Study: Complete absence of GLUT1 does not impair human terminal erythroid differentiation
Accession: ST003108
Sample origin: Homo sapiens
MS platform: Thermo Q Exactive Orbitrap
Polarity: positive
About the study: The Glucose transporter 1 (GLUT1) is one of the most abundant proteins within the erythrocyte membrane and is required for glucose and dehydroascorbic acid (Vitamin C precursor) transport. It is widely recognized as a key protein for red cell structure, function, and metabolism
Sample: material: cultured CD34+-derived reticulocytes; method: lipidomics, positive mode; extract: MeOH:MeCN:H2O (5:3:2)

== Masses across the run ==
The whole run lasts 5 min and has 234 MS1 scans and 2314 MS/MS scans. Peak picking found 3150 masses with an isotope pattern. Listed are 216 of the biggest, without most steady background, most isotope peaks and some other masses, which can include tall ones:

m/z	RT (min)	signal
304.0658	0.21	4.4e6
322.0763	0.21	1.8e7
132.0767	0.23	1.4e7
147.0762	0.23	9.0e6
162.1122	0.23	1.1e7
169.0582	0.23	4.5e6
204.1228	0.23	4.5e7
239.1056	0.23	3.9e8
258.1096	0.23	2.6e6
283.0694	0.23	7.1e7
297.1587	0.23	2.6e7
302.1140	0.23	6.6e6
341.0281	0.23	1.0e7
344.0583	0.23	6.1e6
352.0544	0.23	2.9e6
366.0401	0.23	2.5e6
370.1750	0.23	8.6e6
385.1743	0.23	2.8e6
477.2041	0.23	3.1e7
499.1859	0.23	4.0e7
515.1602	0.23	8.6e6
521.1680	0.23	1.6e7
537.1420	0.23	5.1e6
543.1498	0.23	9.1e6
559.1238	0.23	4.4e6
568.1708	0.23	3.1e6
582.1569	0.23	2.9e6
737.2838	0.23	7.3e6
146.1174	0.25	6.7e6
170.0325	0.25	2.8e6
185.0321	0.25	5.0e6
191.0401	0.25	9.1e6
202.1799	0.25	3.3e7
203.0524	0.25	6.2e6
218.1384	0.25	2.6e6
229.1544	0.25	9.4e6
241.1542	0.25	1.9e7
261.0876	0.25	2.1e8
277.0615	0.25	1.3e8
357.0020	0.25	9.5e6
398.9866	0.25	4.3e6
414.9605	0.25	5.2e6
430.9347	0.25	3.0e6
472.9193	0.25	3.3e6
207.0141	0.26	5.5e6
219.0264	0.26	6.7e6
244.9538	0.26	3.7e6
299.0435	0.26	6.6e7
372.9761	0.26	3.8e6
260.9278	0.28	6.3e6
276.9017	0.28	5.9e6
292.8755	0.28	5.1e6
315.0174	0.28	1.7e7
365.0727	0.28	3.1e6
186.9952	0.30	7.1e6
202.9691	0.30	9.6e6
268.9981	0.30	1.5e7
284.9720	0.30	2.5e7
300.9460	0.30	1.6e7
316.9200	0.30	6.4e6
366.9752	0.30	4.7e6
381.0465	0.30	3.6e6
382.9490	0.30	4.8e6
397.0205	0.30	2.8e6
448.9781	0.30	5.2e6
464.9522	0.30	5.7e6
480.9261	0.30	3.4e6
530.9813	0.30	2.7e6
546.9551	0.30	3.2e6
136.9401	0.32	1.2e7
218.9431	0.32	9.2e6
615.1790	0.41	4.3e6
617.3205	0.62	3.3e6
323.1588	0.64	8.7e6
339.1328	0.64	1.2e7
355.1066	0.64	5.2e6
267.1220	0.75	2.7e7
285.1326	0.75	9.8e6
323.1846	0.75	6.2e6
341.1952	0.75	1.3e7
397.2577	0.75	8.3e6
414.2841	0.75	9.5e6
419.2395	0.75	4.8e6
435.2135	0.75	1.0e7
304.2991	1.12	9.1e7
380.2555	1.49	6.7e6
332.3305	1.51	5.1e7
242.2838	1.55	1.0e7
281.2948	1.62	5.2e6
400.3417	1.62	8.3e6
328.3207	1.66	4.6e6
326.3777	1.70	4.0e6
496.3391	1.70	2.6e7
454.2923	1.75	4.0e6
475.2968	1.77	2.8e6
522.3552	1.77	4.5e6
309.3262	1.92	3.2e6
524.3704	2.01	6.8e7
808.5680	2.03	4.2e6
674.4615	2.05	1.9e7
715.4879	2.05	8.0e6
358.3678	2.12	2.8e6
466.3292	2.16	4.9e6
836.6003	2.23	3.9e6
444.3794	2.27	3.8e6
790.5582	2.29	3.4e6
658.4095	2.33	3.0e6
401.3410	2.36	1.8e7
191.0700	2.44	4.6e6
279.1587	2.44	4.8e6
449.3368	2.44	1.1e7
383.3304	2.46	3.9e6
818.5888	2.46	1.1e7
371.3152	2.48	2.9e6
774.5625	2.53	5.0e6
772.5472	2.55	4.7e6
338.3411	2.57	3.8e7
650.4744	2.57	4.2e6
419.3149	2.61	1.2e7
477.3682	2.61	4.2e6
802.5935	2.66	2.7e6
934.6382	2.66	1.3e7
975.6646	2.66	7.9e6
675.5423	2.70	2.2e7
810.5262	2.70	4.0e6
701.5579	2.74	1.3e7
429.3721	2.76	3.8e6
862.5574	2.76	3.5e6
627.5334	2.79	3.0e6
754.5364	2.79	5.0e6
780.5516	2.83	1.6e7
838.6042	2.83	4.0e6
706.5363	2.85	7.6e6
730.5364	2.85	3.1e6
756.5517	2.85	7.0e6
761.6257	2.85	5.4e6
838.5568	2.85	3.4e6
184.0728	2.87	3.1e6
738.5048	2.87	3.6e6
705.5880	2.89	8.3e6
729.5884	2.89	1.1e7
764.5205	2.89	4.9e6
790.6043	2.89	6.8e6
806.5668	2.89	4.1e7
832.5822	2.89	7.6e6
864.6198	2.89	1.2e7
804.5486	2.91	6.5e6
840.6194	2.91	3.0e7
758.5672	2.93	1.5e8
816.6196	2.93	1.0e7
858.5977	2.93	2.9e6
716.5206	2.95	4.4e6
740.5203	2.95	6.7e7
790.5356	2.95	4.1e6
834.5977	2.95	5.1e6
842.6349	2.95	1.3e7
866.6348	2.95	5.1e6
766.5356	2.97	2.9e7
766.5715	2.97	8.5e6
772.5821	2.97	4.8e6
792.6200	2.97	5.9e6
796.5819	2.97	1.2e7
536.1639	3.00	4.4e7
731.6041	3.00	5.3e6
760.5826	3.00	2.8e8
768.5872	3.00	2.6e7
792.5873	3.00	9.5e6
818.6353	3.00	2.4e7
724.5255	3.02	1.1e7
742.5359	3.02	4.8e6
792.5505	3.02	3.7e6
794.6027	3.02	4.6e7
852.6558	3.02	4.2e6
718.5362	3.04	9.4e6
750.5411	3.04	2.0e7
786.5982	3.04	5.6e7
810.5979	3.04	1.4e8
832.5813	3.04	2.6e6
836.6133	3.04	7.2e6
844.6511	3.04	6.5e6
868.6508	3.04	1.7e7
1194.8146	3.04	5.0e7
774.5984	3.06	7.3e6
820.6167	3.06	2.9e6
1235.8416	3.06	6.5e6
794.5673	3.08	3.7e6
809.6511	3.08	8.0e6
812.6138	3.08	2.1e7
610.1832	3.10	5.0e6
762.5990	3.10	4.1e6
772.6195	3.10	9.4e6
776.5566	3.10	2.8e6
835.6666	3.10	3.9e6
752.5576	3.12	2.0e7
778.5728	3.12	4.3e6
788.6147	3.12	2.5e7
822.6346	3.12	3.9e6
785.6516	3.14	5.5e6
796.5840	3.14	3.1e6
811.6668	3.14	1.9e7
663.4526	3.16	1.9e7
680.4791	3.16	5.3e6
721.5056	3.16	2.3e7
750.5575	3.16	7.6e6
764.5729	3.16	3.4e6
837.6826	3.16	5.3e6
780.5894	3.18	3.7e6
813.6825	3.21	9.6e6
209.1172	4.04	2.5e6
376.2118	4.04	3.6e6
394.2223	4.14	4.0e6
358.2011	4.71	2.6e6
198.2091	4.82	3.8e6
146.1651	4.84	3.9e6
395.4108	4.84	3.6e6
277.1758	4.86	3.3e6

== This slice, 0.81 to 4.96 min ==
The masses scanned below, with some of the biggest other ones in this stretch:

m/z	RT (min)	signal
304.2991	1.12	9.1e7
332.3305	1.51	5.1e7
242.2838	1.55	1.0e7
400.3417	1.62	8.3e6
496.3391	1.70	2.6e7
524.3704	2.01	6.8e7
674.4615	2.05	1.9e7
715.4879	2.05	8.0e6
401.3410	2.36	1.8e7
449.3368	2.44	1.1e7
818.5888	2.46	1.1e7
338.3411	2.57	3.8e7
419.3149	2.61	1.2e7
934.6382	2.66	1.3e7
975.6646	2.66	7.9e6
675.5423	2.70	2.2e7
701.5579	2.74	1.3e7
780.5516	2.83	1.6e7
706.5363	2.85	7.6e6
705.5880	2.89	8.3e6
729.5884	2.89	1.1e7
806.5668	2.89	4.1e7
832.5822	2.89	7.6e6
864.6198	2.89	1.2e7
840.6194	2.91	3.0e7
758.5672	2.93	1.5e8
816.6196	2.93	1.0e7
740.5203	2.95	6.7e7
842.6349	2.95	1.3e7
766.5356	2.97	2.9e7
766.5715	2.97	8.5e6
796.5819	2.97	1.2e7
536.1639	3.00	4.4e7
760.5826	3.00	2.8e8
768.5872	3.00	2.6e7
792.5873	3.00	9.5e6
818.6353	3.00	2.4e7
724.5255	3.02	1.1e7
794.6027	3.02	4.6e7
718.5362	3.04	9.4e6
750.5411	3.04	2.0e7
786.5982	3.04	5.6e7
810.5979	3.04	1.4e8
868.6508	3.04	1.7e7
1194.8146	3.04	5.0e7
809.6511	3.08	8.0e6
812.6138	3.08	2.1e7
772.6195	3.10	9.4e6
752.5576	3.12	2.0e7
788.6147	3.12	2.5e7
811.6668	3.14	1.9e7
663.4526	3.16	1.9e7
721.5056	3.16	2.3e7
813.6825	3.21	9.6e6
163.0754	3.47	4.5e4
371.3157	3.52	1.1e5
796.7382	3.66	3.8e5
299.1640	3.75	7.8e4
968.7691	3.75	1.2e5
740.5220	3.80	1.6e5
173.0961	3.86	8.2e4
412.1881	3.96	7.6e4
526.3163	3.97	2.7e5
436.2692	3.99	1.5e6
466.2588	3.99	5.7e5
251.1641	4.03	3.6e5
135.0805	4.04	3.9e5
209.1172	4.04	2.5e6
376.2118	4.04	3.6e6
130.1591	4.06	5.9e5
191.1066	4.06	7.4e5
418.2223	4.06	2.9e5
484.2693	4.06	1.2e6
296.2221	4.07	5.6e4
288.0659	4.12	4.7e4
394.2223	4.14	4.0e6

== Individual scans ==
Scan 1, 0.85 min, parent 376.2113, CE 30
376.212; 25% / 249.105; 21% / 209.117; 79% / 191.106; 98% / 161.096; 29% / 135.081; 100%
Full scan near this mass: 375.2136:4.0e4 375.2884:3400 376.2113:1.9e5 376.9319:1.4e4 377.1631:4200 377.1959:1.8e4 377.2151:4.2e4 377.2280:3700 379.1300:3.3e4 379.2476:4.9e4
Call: Ion formula C21H30NO5+; adduct and structure open. This scan alone may not settle the call.

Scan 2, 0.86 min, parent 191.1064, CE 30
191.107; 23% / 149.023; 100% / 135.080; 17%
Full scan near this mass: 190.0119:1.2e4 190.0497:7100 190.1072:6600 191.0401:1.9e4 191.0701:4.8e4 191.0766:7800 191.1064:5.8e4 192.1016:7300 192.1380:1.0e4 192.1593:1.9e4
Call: Ion formula C12H15O2+; adduct and structure open. This ion alone may not settle the call. Some main peaks are unassigned, so the spectrum may be mixed. The spectrum may be mixed.

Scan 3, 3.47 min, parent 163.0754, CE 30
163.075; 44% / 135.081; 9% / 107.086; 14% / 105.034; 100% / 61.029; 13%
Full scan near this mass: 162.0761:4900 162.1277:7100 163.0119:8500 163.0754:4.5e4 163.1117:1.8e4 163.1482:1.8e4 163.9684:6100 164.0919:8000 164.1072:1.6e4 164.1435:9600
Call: Ion formula C10H11O2+; adduct and structure open. Confidence 1.00.
Chance of each structure for C10H10O2 [M+H]+:
- Allyl benzoate, C=CCOC(=O)c1ccccc1 8%
- Benzoylacetone, CC(=O)CC(=O)c1ccccc1 8%
- 1-hexa-1,3,5-triynoxybutan-2-ol, C#CC#CC#COCC(O)CC 8%
- 1-(7-methoxycyclohepta-1,3,4,6-tetraen-1-yl)ethanone, COC1=CC=C=CC=C1C(C)=O 7%
- 3-methyl-2,4-benzodioxepine, CC1OC=c2ccccc2=CO1 5%
- none of these 64%
Fragment ions:
- 61.029 C2H5O2+
- 105.034 C7H5O+
- 107.086 C8H11+
- 135.081 C9H11O+
- 163.075 C10H11O2+ precursor

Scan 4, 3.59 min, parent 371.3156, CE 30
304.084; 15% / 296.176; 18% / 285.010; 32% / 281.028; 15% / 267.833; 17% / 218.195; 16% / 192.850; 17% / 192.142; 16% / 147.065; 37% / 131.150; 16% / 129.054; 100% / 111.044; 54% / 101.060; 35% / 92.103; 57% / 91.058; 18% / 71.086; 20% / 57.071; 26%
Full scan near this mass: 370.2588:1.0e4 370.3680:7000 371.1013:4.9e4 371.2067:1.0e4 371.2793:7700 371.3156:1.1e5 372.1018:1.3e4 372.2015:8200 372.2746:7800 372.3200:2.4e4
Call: Ion formula C22H43O4+; adduct and structure open. Confidence 0.99.
Fragment ions:
- 57.071 C4H9+
- 71.086 C5H11+
- 101.060 C5H9O2+
- 111.044 C6H7O2+
- 129.054 C6H9O3+
- 147.065 C6H11O4+

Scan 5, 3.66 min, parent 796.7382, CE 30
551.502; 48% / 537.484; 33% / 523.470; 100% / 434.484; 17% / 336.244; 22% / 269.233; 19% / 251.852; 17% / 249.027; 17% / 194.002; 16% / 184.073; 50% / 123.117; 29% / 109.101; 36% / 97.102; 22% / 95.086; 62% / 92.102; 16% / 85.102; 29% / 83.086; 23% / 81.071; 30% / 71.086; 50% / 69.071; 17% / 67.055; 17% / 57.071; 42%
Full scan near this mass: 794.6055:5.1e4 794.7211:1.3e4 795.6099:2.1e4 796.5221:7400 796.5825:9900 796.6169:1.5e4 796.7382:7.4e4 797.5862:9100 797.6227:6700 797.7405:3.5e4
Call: triacylglycerol; TG 46:0; C49H94O6; [M+NH4]+.
Fragment ions:
- 57.071 C4H9+
- 67.055 C5H7+
- 69.071 C5H9+
- 71.086 C5H11+
- 81.071 C6H9+
- 83.086 C6H11+
- 85.102 C6H13+
- 95.086 C7H11+
- 97.102 C7H13+
- 109.101 C8H13+
- 123.117 C9H15+

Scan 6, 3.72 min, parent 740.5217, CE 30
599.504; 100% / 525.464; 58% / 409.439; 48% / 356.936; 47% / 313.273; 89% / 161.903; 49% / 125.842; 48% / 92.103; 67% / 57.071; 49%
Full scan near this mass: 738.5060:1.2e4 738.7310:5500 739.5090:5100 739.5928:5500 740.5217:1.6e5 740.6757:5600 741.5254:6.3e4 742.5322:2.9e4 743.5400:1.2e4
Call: Fragments are those of a phosphatidylethanolamine. Mass fits PE 36:4, C41H74NO8P, as [M+H]+.
Fragment ions:
- 57.071 C4H9+
- 599.504 C39H67O4+

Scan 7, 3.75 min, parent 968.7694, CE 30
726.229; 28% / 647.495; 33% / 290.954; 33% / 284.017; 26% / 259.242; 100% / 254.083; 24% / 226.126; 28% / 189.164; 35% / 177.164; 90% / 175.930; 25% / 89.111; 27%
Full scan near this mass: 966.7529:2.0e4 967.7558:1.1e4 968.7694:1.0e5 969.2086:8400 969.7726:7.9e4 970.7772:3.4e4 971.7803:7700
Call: Ion formula C63H102NO6+; adduct and structure open. Confidence 0.98.
Fragment ions:
- 177.164 C13H21+
- 189.164 C14H21+
- 254.083 C15H12NO3+
- 259.242 C19H31+
- 647.495 C42H65NO4+•

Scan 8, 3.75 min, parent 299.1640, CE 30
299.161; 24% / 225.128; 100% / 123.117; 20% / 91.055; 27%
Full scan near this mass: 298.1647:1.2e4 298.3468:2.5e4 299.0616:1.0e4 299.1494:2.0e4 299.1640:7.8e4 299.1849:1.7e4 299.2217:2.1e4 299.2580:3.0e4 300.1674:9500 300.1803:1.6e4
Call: Ion formula C19H23O3+; adduct and structure open. Possibly formed in the source. Confidence 0.92.
Fragment ions:
- 91.055 C7H7+
- 123.117 C9H15+
- 225.128 C16H17O+

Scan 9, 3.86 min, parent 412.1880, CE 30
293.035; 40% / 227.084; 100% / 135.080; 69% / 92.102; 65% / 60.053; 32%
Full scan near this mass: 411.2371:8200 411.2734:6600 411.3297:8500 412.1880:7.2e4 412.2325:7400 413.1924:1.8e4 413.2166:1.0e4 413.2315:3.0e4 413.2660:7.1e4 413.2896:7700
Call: CC(C)(c1ccc(OCC(O)CO)cc1)c1ccc(OCC(O)CCl)cc1; C21H27ClO5, [M+NH4]+. No standard was run. Confidence 0.96.
Chance of each structure for C21H27ClO5 [M+NH4]+:
- CC(C)(c1ccc(OCC(O)CO)cc1)c1ccc(OCC(O)CCl)cc1 96%
- none of these 4%
Fragment ions:
- 135.080 C9H11O+
- 227.084 C12H16ClO2+ (*C(C)(C)c1ccc(OCC(O)CCl)cc1)

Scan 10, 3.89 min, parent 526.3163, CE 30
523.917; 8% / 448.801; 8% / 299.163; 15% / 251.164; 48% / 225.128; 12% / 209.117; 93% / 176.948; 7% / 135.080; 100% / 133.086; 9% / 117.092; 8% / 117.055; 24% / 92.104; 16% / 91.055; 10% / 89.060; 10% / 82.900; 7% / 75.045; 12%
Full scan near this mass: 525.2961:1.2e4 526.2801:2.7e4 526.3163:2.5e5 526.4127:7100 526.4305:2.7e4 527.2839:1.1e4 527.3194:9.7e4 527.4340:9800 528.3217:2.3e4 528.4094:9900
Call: Likely formula C31H40O6 ([M+NH4]+, ion C31H44NO6+). Confidence 0.93. Likely class: Benzene and substituted derivatives.
Chance of each structure for C31H40O6 [M+NH4]+:
- CC(C)OCC(O)COc1ccc(C(C)(C)c2ccc(OCC(O)COCc3ccccc3)cc2)cc1 (in silico) 21%
- none of these 79%
Fragment ions:
- 75.045 C3H7O2+
- 91.055 C7H7+
- 117.055 C5H9O3+
- 117.092 C6H13O2+
- 135.080 C9H11O+
- 209.117 C12H17O3+
- 225.128 C16H17O+

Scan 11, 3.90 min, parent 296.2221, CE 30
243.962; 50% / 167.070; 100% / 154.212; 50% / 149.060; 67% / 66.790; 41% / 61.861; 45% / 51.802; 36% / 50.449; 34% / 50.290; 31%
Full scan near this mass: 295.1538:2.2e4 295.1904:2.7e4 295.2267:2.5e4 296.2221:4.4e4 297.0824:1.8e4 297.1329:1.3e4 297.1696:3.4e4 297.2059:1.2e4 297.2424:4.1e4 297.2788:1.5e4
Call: Best ion formula, uncertain: C17H30NO3+. Some main peaks are unassigned, so the spectrum may be mixed. The spectrum may be mixed.

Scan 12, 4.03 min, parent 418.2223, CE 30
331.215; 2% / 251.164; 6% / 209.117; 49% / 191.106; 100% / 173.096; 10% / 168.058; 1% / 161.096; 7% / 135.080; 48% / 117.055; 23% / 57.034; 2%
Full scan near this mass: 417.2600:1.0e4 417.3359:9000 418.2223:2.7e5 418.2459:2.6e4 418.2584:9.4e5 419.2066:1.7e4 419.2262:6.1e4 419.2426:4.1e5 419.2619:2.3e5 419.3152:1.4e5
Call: Likely formula C23H28O6 ([M+NH4]+, ion C23H32NO6+). Confidence 0.99. Likely class: Benzene and substituted derivatives.
Chance of each structure for C23H28O6 [M+NH4]+:
- CC(=O)OCC(O)COc1ccc(C(C)(C)c2ccc(OCC3CO3)cc2)cc1 48%
- CC(=O)OC(CO)COc1ccc(C(C)(C)c2ccc(OCC3CO3)cc2)cc1 (in silico) 5%
- none of these 47%
Fragment ions:
- 117.055 C5H9O3+
- 135.080 C9H11O+
- 161.096 C11H13O+
- 173.096 C12H13O+
- 191.106 C12H15O2+
- 209.117 C12H17O3+
- 251.164 C15H23O3+

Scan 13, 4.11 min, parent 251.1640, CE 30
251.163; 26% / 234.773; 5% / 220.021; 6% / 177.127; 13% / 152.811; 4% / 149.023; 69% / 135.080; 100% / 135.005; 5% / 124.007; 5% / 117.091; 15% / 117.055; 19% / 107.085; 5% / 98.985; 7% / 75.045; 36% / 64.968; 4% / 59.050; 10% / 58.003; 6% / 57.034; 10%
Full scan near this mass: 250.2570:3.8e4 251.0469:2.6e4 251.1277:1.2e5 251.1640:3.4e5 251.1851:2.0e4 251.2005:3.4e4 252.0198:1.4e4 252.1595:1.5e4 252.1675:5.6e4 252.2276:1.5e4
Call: Ion formula C15H23O3+; adduct and structure open. Possibly formed in the source. Confidence 0.99.
Fragment ions:
- 57.034 C3H5O+
- 59.050 C3H7O+
- 75.045 C3H7O2+
- 107.085 C8H11+
- 117.055 C5H9O3+
- 117.091 C6H13O2+
- 135.080 C9H11O+
- 251.163 C15H23O3+ precursor

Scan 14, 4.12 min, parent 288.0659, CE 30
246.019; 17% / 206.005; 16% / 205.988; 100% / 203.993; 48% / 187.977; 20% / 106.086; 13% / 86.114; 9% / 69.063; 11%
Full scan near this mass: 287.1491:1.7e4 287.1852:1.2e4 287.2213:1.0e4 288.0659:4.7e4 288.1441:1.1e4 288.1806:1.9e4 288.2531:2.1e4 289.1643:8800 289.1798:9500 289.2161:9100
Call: Low-mass fragments fit 106.086 C4H12NO2+. Formula: undetermined. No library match. The spectrum may be mixed.

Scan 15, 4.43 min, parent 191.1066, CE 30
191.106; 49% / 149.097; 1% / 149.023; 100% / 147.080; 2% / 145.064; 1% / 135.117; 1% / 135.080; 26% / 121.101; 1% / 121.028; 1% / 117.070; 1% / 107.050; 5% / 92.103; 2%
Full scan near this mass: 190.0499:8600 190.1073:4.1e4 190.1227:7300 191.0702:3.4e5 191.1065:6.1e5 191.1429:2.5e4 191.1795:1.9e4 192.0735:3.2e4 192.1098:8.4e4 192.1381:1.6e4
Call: Ion formula C12H15O2+; adduct and structure open. This ion alone may not settle the call. Some main peaks are unassigned, so the spectrum may be mixed.

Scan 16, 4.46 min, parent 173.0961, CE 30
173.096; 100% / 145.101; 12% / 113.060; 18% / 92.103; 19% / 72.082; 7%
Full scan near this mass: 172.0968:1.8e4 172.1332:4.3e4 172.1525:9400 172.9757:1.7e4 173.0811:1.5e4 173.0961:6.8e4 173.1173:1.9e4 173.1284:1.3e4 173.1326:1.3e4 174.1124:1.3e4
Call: Best ion formula, uncertain: C12H13O+. This scan alone may not settle the call. The spectrum may be mixed.

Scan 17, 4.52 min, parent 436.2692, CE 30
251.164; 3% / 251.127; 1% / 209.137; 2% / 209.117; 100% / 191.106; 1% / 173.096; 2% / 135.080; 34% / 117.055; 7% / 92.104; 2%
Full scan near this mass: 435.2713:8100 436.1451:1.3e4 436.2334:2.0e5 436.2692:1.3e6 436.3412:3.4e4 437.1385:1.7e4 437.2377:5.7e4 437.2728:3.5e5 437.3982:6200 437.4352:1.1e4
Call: [M+NH4]+ of C24H34O6, probably CC(C)OCC(O)COc1ccc(C(C)(C)c2ccc(OCC(O)CO)cc2)cc1. Confidence 0.78.
Chance of each structure for C24H34O6 [M+NH4]+:
- CC(C)OCC(O)COc1ccc(C(C)(C)c2ccc(OCC(O)CO)cc2)cc1 78%
- none of these 22%
Fragment ions:
- 117.055 C5H9O3+
- 135.080 C9H11O+
- 209.117 C12H17O3+

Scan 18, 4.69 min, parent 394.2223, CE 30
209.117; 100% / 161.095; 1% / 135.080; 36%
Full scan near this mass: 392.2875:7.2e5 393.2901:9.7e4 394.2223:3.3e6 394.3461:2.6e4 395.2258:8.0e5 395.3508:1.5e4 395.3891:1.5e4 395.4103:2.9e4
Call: Bisphenol A bis(2,3-dihydroxypropyl) ether, CC(C)(c1ccc(OCC(O)CO)cc1)c1ccc(OCC(O)CO)cc1; C21H28O6, [M+NH4]+. No standard was run. Confidence 0.93.
Chance of each structure for C21H28O6 [M+NH4]+:
- Bisphenol A bis(2,3-dihydroxypropyl) ether, CC(C)(c1ccc(OCC(O)CO)cc1)c1ccc(OCC(O)CO)cc1 93%
- none of these 7%
Fragment ions:
- 135.080 C9H11O+
- 209.117 C12H17O3+ (*C(C)(C)c1ccc(OCC(O)CO)cc1)

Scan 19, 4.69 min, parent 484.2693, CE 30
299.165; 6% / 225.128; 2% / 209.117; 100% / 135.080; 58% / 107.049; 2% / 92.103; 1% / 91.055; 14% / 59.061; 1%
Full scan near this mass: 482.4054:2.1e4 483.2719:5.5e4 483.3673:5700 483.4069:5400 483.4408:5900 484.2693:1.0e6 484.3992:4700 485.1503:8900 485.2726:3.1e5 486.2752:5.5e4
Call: Likely formula C28H34O6 ([M+NH4]+, ion C28H38NO6+). Confidence 0.99. Likely class: Benzene and substituted derivatives.
Chance of each structure for C28H34O6 [M+NH4]+:
- CC(C)(c1ccc(OCC(O)CO)cc1)c1ccc(OCC(O)COCc2ccccc2)cc1 (in silico) 22%
- none of these 78%
Fragment ions:
- 91.055 C7H7+
- 135.080 C9H11O+
- 209.117 C12H17O3+
- 299.165 C19H23O3+

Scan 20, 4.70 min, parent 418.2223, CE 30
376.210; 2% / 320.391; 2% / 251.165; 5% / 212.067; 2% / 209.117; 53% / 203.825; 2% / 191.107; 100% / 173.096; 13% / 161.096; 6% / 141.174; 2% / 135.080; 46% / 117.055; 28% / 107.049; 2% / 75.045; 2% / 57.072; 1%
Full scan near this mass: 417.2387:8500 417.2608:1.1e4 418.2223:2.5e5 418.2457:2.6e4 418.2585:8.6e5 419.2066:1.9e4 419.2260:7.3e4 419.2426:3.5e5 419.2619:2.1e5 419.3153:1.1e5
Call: Likely formula C23H28O6 ([M+NH4]+, ion C23H32NO6+). Confidence 0.99.
Chance of each structure for C23H28O6 [M+NH4]+:
- CC(=O)OCC(O)COc1ccc(C(C)(C)c2ccc(OCC3CO3)cc2)cc1 48%
- CC(=O)OC(CO)COc1ccc(C(C)(C)c2ccc(OCC3CO3)cc2)cc1 (in silico) 5%
- none of these 47%
Fragment ions:
- 117.055 C5H9O3+
- 135.080 C9H11O+
- 161.096 C11H13O+
- 173.096 C12H13O+
- 191.107 C12H15O2+
- 209.117 C12H17O3+
- 251.165 C15H23O3+

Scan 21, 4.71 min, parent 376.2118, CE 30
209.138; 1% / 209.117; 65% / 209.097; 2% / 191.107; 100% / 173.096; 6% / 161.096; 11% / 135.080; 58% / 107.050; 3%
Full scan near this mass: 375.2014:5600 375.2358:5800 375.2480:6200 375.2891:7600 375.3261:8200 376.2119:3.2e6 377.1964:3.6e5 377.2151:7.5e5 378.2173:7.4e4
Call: Putatively Bisphenol A (2,3-dihydroxypropyl) glycidyl ether (C21H26O5, [M+NH4]+): CC(C)(c1ccc(OCC(O)CO)cc1)c1ccc(OCC2CO2)cc1.
Fragment ions:
- 135.080 C9H11O+
- 161.096 C11H13O+
- 173.096 C12H13O+
- 191.107 C12H15O2+ (*C(C)(C)c1ccc(OCC2CO2)cc1)
- 209.117 C12H17O3+ (*C(C)(C)c1ccc(OCC(O)CO)cc1)

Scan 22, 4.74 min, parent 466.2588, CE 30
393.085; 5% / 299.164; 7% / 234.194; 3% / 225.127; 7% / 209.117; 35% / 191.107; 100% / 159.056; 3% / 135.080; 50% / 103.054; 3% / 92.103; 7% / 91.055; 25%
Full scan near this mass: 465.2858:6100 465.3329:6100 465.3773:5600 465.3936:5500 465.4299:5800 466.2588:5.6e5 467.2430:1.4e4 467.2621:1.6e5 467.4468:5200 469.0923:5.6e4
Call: Likely formula C28H32O5 ([M+NH4]+, ion C28H36NO5+). Confidence 0.93.
Chance of each structure for C28H32O5 [M+NH4]+:
- CC(C)(c1ccc(OCC(O)COCc2ccccc2)cc1)c1ccc(OCC2CO2)cc1 (in silico) 19%
- none of these 81%
Fragment ions:
- 91.055 C7H7+
- 135.080 C9H11O+
- 191.107 C12H15O2+
- 209.117 C12H17O3+
- 225.127 C16H17O+
- 299.164 C19H23O3+

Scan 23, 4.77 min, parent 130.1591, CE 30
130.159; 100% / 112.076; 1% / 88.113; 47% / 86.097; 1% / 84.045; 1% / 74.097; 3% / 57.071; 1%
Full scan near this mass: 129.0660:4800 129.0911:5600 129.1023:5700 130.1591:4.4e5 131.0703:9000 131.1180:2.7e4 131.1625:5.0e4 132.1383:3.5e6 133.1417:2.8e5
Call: Ion formula C8H20N+; adduct and structure open. Confidence 1.00. Likely class: Organonitrogen compounds.
Fragment ions:
- 74.097 C4H12N+
- 88.113 C5H14N+
- 130.159 C8H20N+ precursor

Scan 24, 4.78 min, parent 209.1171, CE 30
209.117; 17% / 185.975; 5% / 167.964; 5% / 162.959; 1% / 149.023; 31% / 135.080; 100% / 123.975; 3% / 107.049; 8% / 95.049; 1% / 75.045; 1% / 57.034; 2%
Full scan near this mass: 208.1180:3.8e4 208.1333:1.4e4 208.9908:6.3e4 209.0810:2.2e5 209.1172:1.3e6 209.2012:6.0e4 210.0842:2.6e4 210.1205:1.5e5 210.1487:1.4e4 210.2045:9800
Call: This mass peaks at the same time as that of scan 17, which has this ion among its fragments, so it may be a piece formed before the scan. Going by this scan only: Ion formula C12H17O3+; adduct and structure open. Possibly formed in the source. Confidence 0.99.
Fragment ions:
- 107.049 C7H7O+
- 135.080 C9H11O+
- 209.117 C12H17O3+ precursor

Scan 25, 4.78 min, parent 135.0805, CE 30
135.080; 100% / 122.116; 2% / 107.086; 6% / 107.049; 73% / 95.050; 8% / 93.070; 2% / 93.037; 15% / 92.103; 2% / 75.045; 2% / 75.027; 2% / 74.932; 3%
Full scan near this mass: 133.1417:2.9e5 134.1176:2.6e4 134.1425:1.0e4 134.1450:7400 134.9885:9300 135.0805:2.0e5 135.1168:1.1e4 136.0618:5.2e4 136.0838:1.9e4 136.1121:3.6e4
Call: This mass peaks at the same time as that of scan 17, whose fragments include this mass, so it may be a piece broken off in the ion source. From this scan alone: Ion formula C9H11O+; adduct and structure open. Confidence 1.00.
Fragment ions:
- 95.050 C6H7O+
- 107.049 C7H7O+
- 107.086 C8H11+
- 135.080 C9H11O+ precursor

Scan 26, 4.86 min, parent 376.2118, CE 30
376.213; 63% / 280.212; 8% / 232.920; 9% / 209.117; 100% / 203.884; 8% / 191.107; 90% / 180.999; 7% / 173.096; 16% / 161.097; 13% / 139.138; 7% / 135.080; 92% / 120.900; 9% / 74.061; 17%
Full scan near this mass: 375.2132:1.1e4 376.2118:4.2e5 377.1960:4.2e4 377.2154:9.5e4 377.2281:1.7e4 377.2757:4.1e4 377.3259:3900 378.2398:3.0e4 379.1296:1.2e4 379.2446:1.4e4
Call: Ion formula C21H30NO5+; adduct and structure open. Confidence 1.00.
Fragment ions:
- 135.080 C9H11O+
- 161.097 C11H13O+
- 173.096 C12H13O+
- 191.107 C12H15O2+
- 209.117 C12H17O3+
- 376.213 C21H30NO5+ precursor

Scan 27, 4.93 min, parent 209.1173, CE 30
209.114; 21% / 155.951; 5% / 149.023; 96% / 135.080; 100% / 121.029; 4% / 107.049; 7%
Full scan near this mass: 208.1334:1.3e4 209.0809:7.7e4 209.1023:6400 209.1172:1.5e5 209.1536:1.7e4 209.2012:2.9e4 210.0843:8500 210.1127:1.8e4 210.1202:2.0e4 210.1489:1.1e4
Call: This mass peaks at the same time as that of scan 17, whose fragments include this mass, so it may be a piece broken off in the ion source. Going by this scan only: Ion formula C12H17O3+; adduct and structure open. Possibly formed in the source. Confidence 0.99.
Fragment ions:
- 107.049 C7H7O+
- 121.029 C7H5O2+
- 135.080 C9H11O+

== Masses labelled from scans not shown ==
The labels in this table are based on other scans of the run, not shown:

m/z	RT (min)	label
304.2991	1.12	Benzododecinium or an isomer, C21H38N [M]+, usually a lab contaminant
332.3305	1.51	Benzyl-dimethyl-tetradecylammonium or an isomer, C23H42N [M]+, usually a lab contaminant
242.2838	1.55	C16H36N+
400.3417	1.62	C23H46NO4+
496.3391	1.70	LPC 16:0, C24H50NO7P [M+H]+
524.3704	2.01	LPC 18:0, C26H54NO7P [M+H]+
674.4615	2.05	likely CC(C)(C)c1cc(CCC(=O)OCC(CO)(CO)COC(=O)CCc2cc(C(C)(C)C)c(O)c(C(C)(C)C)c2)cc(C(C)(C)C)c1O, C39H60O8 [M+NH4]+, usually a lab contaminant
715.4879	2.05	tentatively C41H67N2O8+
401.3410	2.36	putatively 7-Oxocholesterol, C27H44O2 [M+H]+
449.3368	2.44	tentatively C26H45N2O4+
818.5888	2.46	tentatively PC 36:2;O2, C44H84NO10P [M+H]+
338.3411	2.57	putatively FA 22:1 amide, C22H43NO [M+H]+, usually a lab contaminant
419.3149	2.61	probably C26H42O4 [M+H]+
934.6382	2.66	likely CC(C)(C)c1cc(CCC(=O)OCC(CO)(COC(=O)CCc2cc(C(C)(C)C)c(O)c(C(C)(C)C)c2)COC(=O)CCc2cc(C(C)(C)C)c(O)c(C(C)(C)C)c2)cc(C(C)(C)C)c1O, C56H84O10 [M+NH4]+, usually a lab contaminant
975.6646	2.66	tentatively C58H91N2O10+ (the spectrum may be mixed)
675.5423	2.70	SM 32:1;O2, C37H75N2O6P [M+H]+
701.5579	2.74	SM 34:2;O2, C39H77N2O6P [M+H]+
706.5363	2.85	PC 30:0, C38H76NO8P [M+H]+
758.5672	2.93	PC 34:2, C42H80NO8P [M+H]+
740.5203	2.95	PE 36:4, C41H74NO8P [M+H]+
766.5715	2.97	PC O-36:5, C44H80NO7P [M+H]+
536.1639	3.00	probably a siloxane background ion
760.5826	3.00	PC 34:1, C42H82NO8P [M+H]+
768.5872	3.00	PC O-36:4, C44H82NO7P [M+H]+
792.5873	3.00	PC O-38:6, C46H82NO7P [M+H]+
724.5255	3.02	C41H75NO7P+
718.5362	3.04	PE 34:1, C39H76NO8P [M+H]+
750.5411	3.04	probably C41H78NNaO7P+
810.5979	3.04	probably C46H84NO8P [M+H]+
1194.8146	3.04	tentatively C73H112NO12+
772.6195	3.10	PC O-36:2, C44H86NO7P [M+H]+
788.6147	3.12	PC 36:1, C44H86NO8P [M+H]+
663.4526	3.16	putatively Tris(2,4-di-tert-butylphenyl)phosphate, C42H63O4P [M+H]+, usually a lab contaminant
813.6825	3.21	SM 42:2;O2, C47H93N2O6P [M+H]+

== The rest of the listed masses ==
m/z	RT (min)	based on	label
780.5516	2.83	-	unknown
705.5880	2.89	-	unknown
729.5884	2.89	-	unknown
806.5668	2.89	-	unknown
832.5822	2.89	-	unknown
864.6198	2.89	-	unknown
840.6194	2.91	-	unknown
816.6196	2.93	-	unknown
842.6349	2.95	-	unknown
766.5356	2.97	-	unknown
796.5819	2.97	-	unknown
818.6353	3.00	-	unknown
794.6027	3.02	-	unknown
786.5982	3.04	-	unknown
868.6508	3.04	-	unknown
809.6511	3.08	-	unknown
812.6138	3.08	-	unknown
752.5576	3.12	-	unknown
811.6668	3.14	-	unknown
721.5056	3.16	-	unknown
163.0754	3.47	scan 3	C10H11O2+
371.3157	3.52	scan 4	C22H43O4+
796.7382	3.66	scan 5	TG 46:0, C49H94O6 [M+NH4]+
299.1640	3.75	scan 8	C19H23O3+
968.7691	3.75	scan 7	C63H102NO6+
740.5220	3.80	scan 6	PE 36:4, C41H74NO8P [M+H]+
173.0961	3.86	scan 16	tentatively C12H13O+ (the spectrum may be mixed)
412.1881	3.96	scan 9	CC(C)(c1ccc(OCC(O)CO)cc1)c1ccc(OCC(O)CCl)cc1, C21H27ClO5 [M+NH4]+
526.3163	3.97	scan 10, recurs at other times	probably C31H40O6 [M+NH4]+ (perhaps background, or a peak's tail)
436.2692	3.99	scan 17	likely CC(C)OCC(O)COc1ccc(C(C)(C)c2ccc(OCC(O)CO)cc2)cc1, C24H34O6 [M+NH4]+, usually a lab contaminant
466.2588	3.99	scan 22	probably C28H32O5 [M+NH4]+
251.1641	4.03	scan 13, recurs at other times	C15H23O3+ (perhaps background, or a peak's tail)
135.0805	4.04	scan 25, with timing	C9H11O+, probably an in-source fragment of the molecule that gives 376.2118 (C21H26O5), usually a lab contaminant
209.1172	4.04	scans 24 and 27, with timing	C12H17O3+, probably an in-source fragment of the molecule that gives 436.2692 (C24H34O6), usually a lab contaminant
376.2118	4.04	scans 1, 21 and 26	putatively Bisphenol A (2,3-dihydroxypropyl) glycidyl ether, C21H26O5 [M+NH4]+, usually a lab contaminant
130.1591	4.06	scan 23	C8H20N+
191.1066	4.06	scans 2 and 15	probably C12H15O2+ (the spectrum may be mixed)
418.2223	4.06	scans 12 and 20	probably C23H28O6 [M+NH4]+
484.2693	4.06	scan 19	probably C28H34O6 [M+NH4]+
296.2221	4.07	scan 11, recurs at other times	tentatively C17H30NO3+ (the spectrum may be mixed) (perhaps background, or a peak's tail)
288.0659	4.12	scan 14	unknown
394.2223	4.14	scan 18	Bisphenol A bis(2,3-dihydroxypropyl) ether, C21H28O6 [M+NH4]+, usually a lab contaminant

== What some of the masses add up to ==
- At 3.99 min, 2 masses probably come from one molecule, likely CC(C)OCC(O)COc1ccc(C(C)(C)c2ccc(OCC(O)CO)cc2)cc1 (C24H34O6), usually a lab contaminant: 436.2692 [M+NH4]+ and 209.1172 fragment.
- At 4.04 min, 2 masses probably come from one molecule, putatively Bisphenol A (2,3-dihydroxypropyl) glycidyl ether (C21H26O5), usually a lab contaminant: 376.2118 [M+NH4]+ and 135.0805 fragment.